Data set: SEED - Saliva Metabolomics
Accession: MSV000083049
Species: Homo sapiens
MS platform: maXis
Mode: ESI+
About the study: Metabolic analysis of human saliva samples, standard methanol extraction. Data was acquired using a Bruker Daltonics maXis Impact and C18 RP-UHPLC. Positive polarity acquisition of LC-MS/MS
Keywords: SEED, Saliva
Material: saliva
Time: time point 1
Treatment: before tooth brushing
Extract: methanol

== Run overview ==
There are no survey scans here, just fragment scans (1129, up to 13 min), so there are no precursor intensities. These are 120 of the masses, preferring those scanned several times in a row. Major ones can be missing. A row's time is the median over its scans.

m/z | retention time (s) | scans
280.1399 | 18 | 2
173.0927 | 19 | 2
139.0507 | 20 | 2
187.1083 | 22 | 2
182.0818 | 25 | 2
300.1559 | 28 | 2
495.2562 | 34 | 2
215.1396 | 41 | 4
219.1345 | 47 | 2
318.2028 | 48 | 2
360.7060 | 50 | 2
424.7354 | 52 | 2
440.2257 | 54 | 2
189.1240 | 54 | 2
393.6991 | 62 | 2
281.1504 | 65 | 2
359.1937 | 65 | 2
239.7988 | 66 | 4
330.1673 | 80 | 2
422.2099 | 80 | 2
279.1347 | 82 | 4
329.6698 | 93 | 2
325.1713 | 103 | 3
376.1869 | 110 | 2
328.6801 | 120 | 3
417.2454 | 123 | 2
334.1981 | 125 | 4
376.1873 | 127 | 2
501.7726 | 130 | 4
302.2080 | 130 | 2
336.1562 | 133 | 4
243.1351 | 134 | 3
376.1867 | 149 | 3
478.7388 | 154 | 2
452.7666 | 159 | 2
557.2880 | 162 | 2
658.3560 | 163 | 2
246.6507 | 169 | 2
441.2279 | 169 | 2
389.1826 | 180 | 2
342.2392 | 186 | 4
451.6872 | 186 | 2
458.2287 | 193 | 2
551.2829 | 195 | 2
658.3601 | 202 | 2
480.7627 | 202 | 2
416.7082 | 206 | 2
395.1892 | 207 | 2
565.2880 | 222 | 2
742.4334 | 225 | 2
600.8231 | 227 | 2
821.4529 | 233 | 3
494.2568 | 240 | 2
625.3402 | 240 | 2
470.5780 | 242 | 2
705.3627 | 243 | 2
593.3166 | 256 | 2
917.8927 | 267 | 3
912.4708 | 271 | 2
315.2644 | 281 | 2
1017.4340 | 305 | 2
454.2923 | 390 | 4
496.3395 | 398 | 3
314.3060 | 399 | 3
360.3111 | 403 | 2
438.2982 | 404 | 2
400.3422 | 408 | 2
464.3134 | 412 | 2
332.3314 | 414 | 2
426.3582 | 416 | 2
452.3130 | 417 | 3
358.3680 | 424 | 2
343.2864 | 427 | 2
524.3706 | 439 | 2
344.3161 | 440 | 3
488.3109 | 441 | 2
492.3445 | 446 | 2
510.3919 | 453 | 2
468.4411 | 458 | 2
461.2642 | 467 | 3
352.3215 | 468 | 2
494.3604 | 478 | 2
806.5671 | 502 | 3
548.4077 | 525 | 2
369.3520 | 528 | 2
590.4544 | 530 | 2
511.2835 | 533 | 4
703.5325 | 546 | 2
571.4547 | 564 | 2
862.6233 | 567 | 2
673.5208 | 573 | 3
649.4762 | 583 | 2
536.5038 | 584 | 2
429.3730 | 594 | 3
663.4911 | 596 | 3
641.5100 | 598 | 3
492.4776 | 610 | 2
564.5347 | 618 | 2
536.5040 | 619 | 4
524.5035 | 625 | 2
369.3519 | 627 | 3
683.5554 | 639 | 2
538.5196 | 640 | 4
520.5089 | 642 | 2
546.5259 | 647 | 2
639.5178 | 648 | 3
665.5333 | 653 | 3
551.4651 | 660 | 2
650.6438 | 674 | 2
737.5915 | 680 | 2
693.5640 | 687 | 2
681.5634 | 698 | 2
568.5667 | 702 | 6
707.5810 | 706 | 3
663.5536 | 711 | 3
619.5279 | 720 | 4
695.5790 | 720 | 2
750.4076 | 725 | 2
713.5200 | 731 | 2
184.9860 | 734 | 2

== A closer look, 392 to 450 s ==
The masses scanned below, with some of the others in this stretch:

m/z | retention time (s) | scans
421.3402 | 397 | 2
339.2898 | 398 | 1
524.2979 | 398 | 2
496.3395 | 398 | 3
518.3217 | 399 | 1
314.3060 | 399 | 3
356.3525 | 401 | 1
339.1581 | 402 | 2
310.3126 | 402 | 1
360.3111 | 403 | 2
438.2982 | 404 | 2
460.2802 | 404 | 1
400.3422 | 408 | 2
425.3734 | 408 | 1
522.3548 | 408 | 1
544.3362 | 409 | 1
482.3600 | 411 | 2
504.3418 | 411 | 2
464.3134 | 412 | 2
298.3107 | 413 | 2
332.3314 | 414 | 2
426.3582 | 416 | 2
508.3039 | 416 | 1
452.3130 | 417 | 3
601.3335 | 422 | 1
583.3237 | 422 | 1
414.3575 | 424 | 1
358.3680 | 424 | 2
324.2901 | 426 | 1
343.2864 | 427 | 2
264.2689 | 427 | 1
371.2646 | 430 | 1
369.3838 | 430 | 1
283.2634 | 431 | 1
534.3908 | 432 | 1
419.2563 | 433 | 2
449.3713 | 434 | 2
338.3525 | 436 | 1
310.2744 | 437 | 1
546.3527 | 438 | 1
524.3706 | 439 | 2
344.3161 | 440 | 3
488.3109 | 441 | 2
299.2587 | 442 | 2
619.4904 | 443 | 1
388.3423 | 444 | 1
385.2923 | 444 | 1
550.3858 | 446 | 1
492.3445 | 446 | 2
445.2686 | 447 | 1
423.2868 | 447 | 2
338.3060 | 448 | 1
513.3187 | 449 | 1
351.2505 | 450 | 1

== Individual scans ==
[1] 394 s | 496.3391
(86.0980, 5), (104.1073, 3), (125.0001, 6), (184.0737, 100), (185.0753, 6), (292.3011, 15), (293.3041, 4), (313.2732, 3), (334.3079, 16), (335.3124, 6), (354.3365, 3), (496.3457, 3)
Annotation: lysophosphatidylcholine; LPC 16:0; C24H50NO7P; [M+H]+. Branching and the place of the chain on the backbone are not determined.
Peak assignments: m/z 496.3457 C24H51NO7P+ (precursor); m/z 292.3011 C20H38N+; m/z 184.0737 C5H15NO4P+; m/z 125.0001 C2H6O4P+

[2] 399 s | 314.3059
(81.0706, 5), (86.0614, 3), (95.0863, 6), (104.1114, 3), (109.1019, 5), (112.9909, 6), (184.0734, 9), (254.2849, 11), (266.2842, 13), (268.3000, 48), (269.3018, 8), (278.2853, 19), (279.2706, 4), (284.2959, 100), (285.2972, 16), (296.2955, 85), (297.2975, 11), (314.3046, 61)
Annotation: Composition C19H40NO2+; not identified further. Confidence 1.00.
Peak assignments: m/z 314.3046 C19H40NO2+ (precursor); m/z 296.2955 C19H38NO+; m/z 284.2959 C18H38NO+; m/z 278.2853 C19H36N+; m/z 268.3000 C18H38N+; m/z 266.2842 C18H36N+; m/z 254.2849 C17H36N+; m/z 109.1019 C8H13+; m/z 95.0863 C7H11+; m/z 81.0706 C6H9+
Ranked candidates for C19H39NO2 [M+H]+: 2-amino-1-hydroxynonadecan-3-one, CCCCCCCCCCCCCCCCC(=O)C(N)CO, p=0.21; not listed, p=0.79

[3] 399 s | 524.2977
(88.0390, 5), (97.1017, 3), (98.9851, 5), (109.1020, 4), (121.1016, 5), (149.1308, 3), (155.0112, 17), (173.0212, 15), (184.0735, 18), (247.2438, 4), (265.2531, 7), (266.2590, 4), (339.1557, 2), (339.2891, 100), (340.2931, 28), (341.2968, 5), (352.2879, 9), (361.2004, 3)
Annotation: C24H46NO9P, [M+H]+: LPS 18:1 or an isomer (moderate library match).
Peak assignments: m/z 339.2891 C21H39O3+; m/z 265.2531 C18H33O+; m/z 173.0212 C3H10O6P+; m/z 155.0112 C3H8O5P+; m/z 121.1016 C9H13+; m/z 109.1020 C8H13+; m/z 98.9851 H4O4P+; m/z 88.0390 C3H6NO2+

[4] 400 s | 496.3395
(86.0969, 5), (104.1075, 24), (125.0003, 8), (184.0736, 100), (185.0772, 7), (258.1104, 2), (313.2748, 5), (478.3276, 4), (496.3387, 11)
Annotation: [M+H]+ of LPC 16:0, C24H50NO7P (rule-based lipid annotation). The spectrum gives chain length, not branching or attachment site.
Peak assignments: m/z 496.3387 C24H51NO7P+ (precursor); m/z 313.2748 C19H37O3+; m/z 184.0736 C5H15NO4P+; m/z 125.0003 C2H6O4P+; m/z 104.1075 C5H14NO+; m/z 86.0969 C5H12N+

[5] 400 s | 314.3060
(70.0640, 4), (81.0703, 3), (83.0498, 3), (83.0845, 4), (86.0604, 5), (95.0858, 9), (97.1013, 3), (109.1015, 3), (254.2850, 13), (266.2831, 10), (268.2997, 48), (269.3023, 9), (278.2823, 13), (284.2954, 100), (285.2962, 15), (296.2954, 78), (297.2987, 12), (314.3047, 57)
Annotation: Composition C19H40NO2+; not identified further. Confidence 1.00.
Peak assignments: m/z 314.3047 C19H40NO2+ (precursor); m/z 296.2954 C19H38NO+; m/z 284.2954 C18H38NO+; m/z 268.2997 C18H38N+; m/z 254.2850 C17H36N+; m/z 95.0858 C7H11+; m/z 86.0604 C4H8NO+
Ranked candidates for C19H39NO2 [M+H]+: 2-amino-1-hydroxynonadecan-3-one, CCCCCCCCCCCCCCCCC(=O)C(N)CO, p=0.21; not listed, p=0.79

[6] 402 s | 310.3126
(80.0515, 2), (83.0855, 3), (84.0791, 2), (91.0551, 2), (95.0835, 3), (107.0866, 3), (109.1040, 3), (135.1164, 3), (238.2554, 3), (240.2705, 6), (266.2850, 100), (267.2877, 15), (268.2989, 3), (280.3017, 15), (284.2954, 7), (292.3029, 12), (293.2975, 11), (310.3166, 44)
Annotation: Precursor loses H2O to 292.3029, CH2O to 280.3017. Formula: undetermined. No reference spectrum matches.

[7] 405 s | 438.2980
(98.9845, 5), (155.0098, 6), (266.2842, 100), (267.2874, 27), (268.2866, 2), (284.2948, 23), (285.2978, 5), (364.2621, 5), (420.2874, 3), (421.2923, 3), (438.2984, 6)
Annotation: [M+H]+ of C21H44NO6P. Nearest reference: LPE O-16:1; the fit is partial. The chain is known only by its carbons and double bonds.
Peak assignments: m/z 438.2984 C21H45NO6P+ (precursor); m/z 420.2874 C21H43NO5P+; m/z 364.2621 C18H39NO4P+; m/z 284.2948 C18H38NO+; m/z 266.2842 C18H36N+; m/z 155.0098 C3H8O5P+; m/z 98.9845 H4O4P+

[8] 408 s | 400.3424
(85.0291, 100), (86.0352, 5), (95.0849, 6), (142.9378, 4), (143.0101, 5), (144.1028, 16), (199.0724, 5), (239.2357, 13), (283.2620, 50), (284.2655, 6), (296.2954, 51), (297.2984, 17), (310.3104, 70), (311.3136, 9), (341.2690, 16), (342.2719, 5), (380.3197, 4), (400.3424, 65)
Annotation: CAR 16:0, C23H45NO4, [M+H]+; acylcarnitine by its class-specific fragments. The spectrum gives chain length, not branching or attachment site.
Peak assignments: m/z 400.3424 C23H46NO4+ (precursor); m/z 341.2690 C20H37O4+; m/z 310.3104 C20H40NO+; m/z 296.2954 C19H38NO+; m/z 144.1028 C7H14NO2+; m/z 95.0849 C7H11+; m/z 85.0291 C4H5O2+

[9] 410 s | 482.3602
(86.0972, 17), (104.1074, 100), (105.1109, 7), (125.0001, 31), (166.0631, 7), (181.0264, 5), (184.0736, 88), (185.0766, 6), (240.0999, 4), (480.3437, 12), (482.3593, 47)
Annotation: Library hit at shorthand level: LPC O-16:0 | C24H52NO6P | [M+H]+. Branching and the place of the chain on the backbone are not determined.
Peak assignments: m/z 482.3593 C24H53NO6P+ (precursor); m/z 184.0736 C5H15NO4P+; m/z 166.0631 C5H13NO3P+; m/z 125.0001 C2H6O4P+; m/z 104.1074 C5H14NO+; m/z 86.0972 C5H12N+

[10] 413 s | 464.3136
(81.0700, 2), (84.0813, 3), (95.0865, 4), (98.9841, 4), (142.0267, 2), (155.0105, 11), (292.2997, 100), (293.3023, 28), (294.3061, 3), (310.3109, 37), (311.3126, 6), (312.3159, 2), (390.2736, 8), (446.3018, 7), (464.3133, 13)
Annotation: Ion C23H47NO6P+, likely [M+H]+ of C23H46NO6P; structure open. Confidence 0.98.
Peak assignments: m/z 464.3133 C23H47NO6P+ (precursor); m/z 446.3018 C23H45NO5P+; m/z 310.3109 C20H40NO+; m/z 292.2997 C20H38N+; m/z 155.0105 C3H8O5P+
Ranked candidates for C23H46NO6P [M+H]+: CCCCCC=CCC=CCCCCCCCCNCCOP(=O)(O)OCC(O)CO (in silico), p=0.14; not listed, p=0.86

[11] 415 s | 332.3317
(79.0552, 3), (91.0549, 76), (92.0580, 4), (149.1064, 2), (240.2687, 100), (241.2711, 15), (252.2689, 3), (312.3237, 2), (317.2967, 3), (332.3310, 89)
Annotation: [M]+ of C23H42N: Benzyl-dimethyl-tetradecylammonium, CCCCCCCCCCCCCC[N+](C)(C)Cc1ccccc1, or an isomer much like it. Confidence 0.96. Class: Benzene and substituted derivatives.
Peak assignments: m/z 332.3310 C23H42N+ (precursor); m/z 240.2687 C16H34N+; m/z 91.0549 C7H7+

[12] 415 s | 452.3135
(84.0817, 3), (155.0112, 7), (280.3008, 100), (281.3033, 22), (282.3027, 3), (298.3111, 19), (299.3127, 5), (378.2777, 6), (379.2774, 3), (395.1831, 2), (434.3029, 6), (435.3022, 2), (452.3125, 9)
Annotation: [M+H]+ of LPE O-17:1, C22H46NO6P. Confidence 0.90.
Peak assignments: m/z 452.3125 C22H47NO6P+ (precursor); m/z 434.3029 C22H45NO5P+; m/z 378.2777 C19H41NO4P+; m/z 298.3111 C19H40NO+; m/z 280.3008 C19H38N+; m/z 155.0112 C3H8O5P+

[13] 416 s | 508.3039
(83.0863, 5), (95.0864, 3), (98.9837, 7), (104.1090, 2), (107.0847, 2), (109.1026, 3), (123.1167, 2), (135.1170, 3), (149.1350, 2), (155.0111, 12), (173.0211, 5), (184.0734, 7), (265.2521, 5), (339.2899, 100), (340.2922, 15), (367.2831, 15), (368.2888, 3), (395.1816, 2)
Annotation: Composition C24H47NO8P+; not identified further. Confidence 0.92. Class: Glycerophospholipids.
Peak assignments: m/z 339.2899 C21H39O3+; m/z 265.2521 C18H33O+; m/z 184.0734 C5H15NO4P+; m/z 173.0211 C3H10O6P+; m/z 155.0111 C3H8O5P+; m/z 98.9837 H4O4P+; m/z 83.0863 C6H11+

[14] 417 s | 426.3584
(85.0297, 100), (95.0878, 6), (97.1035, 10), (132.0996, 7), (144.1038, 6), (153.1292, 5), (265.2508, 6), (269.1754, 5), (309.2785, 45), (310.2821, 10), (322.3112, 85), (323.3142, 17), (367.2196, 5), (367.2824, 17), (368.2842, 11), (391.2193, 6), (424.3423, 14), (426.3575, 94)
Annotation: CAR 18:1, C25H47NO4, [M+H]+; acylcarnitine by its class-specific fragments. Double-bond position and branching are not determined.
Peak assignments: m/z 426.3575 C25H48NO4+ (precursor); m/z 322.3112 C21H40NO+; m/z 309.2785 C20H37O2+; m/z 269.1754 C15H25O4+

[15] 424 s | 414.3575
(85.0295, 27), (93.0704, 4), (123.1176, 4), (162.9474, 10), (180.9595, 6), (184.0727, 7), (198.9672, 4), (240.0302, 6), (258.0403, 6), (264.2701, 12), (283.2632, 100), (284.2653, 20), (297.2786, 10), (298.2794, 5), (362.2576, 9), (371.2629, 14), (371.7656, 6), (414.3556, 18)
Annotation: Composition C24H48NO4+; not identified further. Confidence 0.99.
Peak assignments: m/z 414.3556 C24H48NO4+ (precursor); m/z 297.2786 C19H37O2+; m/z 283.2632 C18H35O2+; m/z 264.2701 C18H34N+; m/z 123.1176 C9H15+; m/z 93.0704 C7H9+; m/z 85.0295 C4H5O2+

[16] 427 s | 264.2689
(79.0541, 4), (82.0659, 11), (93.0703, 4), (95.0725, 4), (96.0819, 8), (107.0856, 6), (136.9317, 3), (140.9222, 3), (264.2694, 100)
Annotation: Composition C18H34N+; not identified further. May be an in-source fragment. Confidence 1.00.
Peak assignments: m/z 264.2694 C18H34N+ (precursor); m/z 107.0856 C8H11+; m/z 96.0819 C6H10N+; m/z 93.0703 C7H9+; m/z 82.0659 C5H8N+; m/z 79.0541 C6H7+

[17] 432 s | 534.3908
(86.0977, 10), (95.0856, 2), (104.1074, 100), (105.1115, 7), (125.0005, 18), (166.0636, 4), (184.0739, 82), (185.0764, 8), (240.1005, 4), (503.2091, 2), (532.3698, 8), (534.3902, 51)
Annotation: Ion C28H57NO6P+, likely [M+H]+ of C28H56NO6P; structure open. Confidence 0.95.
Peak assignments: m/z 534.3902 C28H57NO6P+ (precursor); m/z 184.0739 C5H15NO4P+; m/z 125.0005 C2H6O4P+; m/z 104.1074 C5H14NO+; m/z 86.0977 C5H12N+

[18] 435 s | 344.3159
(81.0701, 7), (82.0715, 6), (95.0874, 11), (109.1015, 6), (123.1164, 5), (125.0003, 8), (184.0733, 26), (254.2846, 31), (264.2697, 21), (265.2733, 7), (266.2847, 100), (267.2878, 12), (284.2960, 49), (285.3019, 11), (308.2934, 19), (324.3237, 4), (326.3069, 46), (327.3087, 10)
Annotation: [M+H]+ of Cer 20:0;O2, C20H41NO3. Confidence 0.90.
Peak assignments: m/z 326.3069 C20H40NO2+; m/z 284.2960 C18H38NO+; m/z 266.2847 C18H36N+; m/z 264.2697 C18H34N+; m/z 254.2846 C17H36N+; m/z 123.1164 C9H15+; m/z 109.1015 C8H13+; m/z 81.0701 C6H9+

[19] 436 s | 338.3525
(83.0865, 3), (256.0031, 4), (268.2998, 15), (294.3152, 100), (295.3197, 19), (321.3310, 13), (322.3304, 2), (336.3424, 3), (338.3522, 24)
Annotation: Ion C21H44N3+, likely [M+H]+ of C21H43N3; structure open. Confidence 0.75.
Peak assignments: m/z 338.3522 C21H44N3+ (precursor); m/z 294.3152 C20H40N+; m/z 268.2998 C18H38N+
Ranked candidates for C21H43N3 [M+H]+: CCCCCCCCC=CCCCCCCCCNC(C)C(=N)N (in silico), p=0.14; not listed, p=0.86

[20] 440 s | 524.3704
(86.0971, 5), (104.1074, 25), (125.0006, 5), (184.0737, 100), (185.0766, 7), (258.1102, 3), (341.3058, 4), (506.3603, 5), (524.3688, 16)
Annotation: LPC 18:0, C26H54NO7P, [M+H]+; lysophosphatidylcholine by its class-specific fragments.
Peak assignments: m/z 524.3688 C26H55NO7P+ (precursor); m/z 506.3603 C26H53NO6P+; m/z 184.0737 C5H15NO4P+; m/z 125.0006 C2H6O4P+; m/z 104.1074 C5H14NO+; m/z 86.0971 C5H12N+

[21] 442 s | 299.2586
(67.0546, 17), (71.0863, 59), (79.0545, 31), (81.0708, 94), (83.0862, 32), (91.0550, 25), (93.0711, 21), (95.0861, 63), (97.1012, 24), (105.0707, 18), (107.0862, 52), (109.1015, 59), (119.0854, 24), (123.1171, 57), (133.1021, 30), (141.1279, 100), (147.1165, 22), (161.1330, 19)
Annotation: Tentatively 10-Oxooctadecanoic acid, CCCCCCCCC(=O)CCCCCCCCC(=O)O (C18H34O3, [M+H]+). Confidence 0.65.
Peak assignments: m/z 161.1330 C12H17+; m/z 147.1165 C11H15+; m/z 141.1279 C9H17O+; m/z 133.1021 C10H13+; m/z 123.1171 C9H15+; m/z 119.0854 C9H11+; m/z 109.1015 C8H13+; m/z 107.0862 C8H11+; m/z 105.0707 C8H9+; m/z 97.1012 C7H13+; m/z 95.0861 C7H11+; m/z 93.0711 C7H9+; m/z 91.0550 C7H7+; m/z 83.0862 C6H11+; m/z 81.0708 C6H9+; m/z 79.0545 C6H7+; m/z 71.0863 C5H11+; m/z 67.0546 C5H7+
Ranked candidates for C18H34O3 [M+H]+: 10-Oxooctadecanoic acid, CCCCCCCCC(=O)CCCCCCCCC(=O)O, p=0.65; not listed, p=0.35

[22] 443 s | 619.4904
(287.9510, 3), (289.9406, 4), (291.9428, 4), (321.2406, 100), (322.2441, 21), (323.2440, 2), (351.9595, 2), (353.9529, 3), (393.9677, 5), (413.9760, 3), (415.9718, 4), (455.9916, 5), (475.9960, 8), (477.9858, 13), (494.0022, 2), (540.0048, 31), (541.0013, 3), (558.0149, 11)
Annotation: Comes out with scan 21, and the two masses fit one molecule, C18H34O3, as [M+H]+ there and [2M+Na]+ here. So this ion is probably C36H68NaO6+.
Peak assignments: m/z 321.2406 C18H34NaO3+

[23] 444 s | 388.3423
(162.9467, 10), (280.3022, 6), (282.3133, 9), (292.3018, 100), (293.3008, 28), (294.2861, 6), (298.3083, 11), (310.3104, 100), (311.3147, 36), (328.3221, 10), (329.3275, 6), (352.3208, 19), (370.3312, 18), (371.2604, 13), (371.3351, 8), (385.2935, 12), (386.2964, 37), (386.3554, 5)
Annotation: Precursor loses 2 H2O to 352.3208, C2H4O2 to 328.3221. Formula: undetermined. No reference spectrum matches.

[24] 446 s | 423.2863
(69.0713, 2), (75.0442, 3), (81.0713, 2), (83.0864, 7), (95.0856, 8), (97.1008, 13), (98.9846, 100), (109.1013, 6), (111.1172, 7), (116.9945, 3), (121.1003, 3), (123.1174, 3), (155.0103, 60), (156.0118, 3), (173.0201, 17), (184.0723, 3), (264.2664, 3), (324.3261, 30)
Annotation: Tentatively the lipid LPA O-18:1 (C21H43O6P, [M+H]+). Confidence 0.58.
Peak assignments: m/z 155.0103 C3H8O5P+; m/z 111.1172 C8H15+; m/z 109.1013 C8H13+; m/z 98.9846 H4O4P+; m/z 97.1008 C7H13+; m/z 95.0856 C7H11+; m/z 83.0864 C6H11+

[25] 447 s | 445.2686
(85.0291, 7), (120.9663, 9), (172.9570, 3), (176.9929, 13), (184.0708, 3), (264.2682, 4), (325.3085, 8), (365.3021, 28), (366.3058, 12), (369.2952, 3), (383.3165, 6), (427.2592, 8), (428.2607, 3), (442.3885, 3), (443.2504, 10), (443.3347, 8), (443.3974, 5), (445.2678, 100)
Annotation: Elutes with scan 24, and the two masses fit one molecule, C21H43O6P, as [M+H]+ there and [M+Na]+ here. Tentatively the lipid LPA O-18:1 (C21H43O6P, [M+Na]+).

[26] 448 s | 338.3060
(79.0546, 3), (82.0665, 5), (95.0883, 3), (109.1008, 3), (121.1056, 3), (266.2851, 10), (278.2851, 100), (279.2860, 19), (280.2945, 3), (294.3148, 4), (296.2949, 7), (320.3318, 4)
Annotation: Likely the lipid Cer 21:1;O2 (C21H41NO3, [M+H-H2O]+). Confidence 0.80.
Peak assignments: m/z 296.2949 C19H38NO+; m/z 294.3148 C20H40N+; m/z 278.2851 C19H36N+; m/z 266.2851 C18H36N+

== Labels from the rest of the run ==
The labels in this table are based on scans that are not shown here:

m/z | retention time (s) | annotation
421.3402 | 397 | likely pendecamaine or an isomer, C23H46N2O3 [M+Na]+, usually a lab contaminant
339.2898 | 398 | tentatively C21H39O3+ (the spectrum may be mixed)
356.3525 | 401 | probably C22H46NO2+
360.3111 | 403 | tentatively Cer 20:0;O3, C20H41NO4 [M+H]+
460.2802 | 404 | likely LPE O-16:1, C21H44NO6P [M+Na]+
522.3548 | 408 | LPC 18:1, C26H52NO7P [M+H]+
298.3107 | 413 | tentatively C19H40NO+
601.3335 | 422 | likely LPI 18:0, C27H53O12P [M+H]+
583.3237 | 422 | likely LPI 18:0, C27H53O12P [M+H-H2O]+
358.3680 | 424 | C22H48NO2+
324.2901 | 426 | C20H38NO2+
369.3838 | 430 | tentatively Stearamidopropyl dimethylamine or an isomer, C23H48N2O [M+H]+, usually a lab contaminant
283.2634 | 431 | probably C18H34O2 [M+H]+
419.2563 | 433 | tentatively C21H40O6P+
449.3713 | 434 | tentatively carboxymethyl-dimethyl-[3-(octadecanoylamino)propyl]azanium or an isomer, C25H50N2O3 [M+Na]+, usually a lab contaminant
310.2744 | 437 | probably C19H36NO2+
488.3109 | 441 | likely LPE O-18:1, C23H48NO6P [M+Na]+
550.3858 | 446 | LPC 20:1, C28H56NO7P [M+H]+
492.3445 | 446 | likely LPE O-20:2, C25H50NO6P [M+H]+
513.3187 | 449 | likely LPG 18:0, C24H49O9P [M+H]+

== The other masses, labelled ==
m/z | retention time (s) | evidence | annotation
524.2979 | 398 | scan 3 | tentatively LPS 18:1 or an isomer, C24H46NO9P [M+H]+
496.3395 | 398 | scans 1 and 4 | LPC 16:0, C24H50NO7P [M+H]+
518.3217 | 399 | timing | probably [M+Na]+ of the molecule that gives 496.3395 (LPC 16:0)
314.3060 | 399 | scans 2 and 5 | C19H40NO2+
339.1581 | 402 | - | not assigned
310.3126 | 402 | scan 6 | not assigned
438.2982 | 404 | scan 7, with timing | tentatively LPE O-16:1 or an isomer, C21H44NO6P [M+H]+, though it may just be [M+K]+ of the molecule that gives 400.3422 (CAR 16:0)
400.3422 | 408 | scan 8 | CAR 16:0, C23H45NO4 [M+H]+
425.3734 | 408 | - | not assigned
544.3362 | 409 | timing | probably [M+Na]+ of the molecule that gives 522.3548 (LPC 18:1)
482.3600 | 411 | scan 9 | putatively LPC O-16:0, C24H52NO6P [M+H]+
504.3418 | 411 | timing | probably [M+Na]+ of the molecule that gives 482.3600 (putatively LPC O-16:0)
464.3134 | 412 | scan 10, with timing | probably C23H46NO6P [M+H]+, though it may just be [M+K]+ of the molecule that gives 426.3582 (CAR 18:1)
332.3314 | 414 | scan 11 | Benzyl-dimethyl-tetradecylammonium or an isomer, C23H42N [M]+, usually a lab contaminant
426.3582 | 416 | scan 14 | CAR 18:1, C25H47NO4 [M+H]+
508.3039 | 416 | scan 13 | C24H47NO8P+
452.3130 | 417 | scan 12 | LPE O-17:1, C22H46NO6P [M+H]+
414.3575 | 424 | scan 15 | C24H48NO4+
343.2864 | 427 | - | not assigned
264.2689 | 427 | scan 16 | C18H34N+
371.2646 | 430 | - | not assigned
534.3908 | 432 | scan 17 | probably C28H56NO6P [M+H]+
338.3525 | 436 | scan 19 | probably C21H43N3 [M+H]+
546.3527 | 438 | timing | probably [M+Na]+ of the molecule that gives 524.3706 (LPC 18:0)
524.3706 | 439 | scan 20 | LPC 18:0, C26H54NO7P [M+H]+
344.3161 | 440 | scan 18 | Cer 20:0;O2, C20H41NO3 [M+H]+
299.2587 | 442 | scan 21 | tentatively 10-Oxooctadecanoic acid, C18H34O3 [M+H]+
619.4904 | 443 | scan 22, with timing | probably [2M+Na]+ of the molecule that gives 299.2587 (tentatively 10-Oxooctadecanoic acid)
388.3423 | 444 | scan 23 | not assigned
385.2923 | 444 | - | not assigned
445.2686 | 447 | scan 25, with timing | probably [M+Na]+ of the molecule that gives 423.2868 (tentatively LPA O-18:1)
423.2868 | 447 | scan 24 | tentatively LPA O-18:1, C21H43O6P [M+H]+
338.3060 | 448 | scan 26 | likely Cer 21:1;O2, C21H41NO3 [M+H-H2O]+
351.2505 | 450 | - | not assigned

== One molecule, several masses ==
- At 398 s, 2 masses probably come from one molecule, LPC 16:0 (C24H50NO7P): 496.3395 [M+H]+ and 518.3217 [M+Na]+.
- At 408 s, 2 masses probably come from one molecule, LPC 18:1 (C26H52NO7P): 522.3548 [M+H]+ and 544.3362 [M+Na]+.
- At 411 s, 2 masses probably come from one molecule, putatively LPC O-16:0 (C24H52NO6P): 482.3600 [M+H]+ and 504.3418 [M+Na]+.
- At 439 s, 2 masses probably come from one molecule, LPC 18:0 (C26H54NO7P): 524.3706 [M+H]+ and 546.3527 [M+Na]+.
- At 442 s, 2 masses probably come from one molecule, tentatively 10-Oxooctadecanoic acid (C18H34O3): 299.2587 [M+H]+ and 619.4904 [2M+Na]+.
- At 447 s, 2 masses probably come from one molecule, tentatively LPA O-18:1 (C21H43O6P): 423.2868 [M+H]+ and 445.2686 [M+Na]+.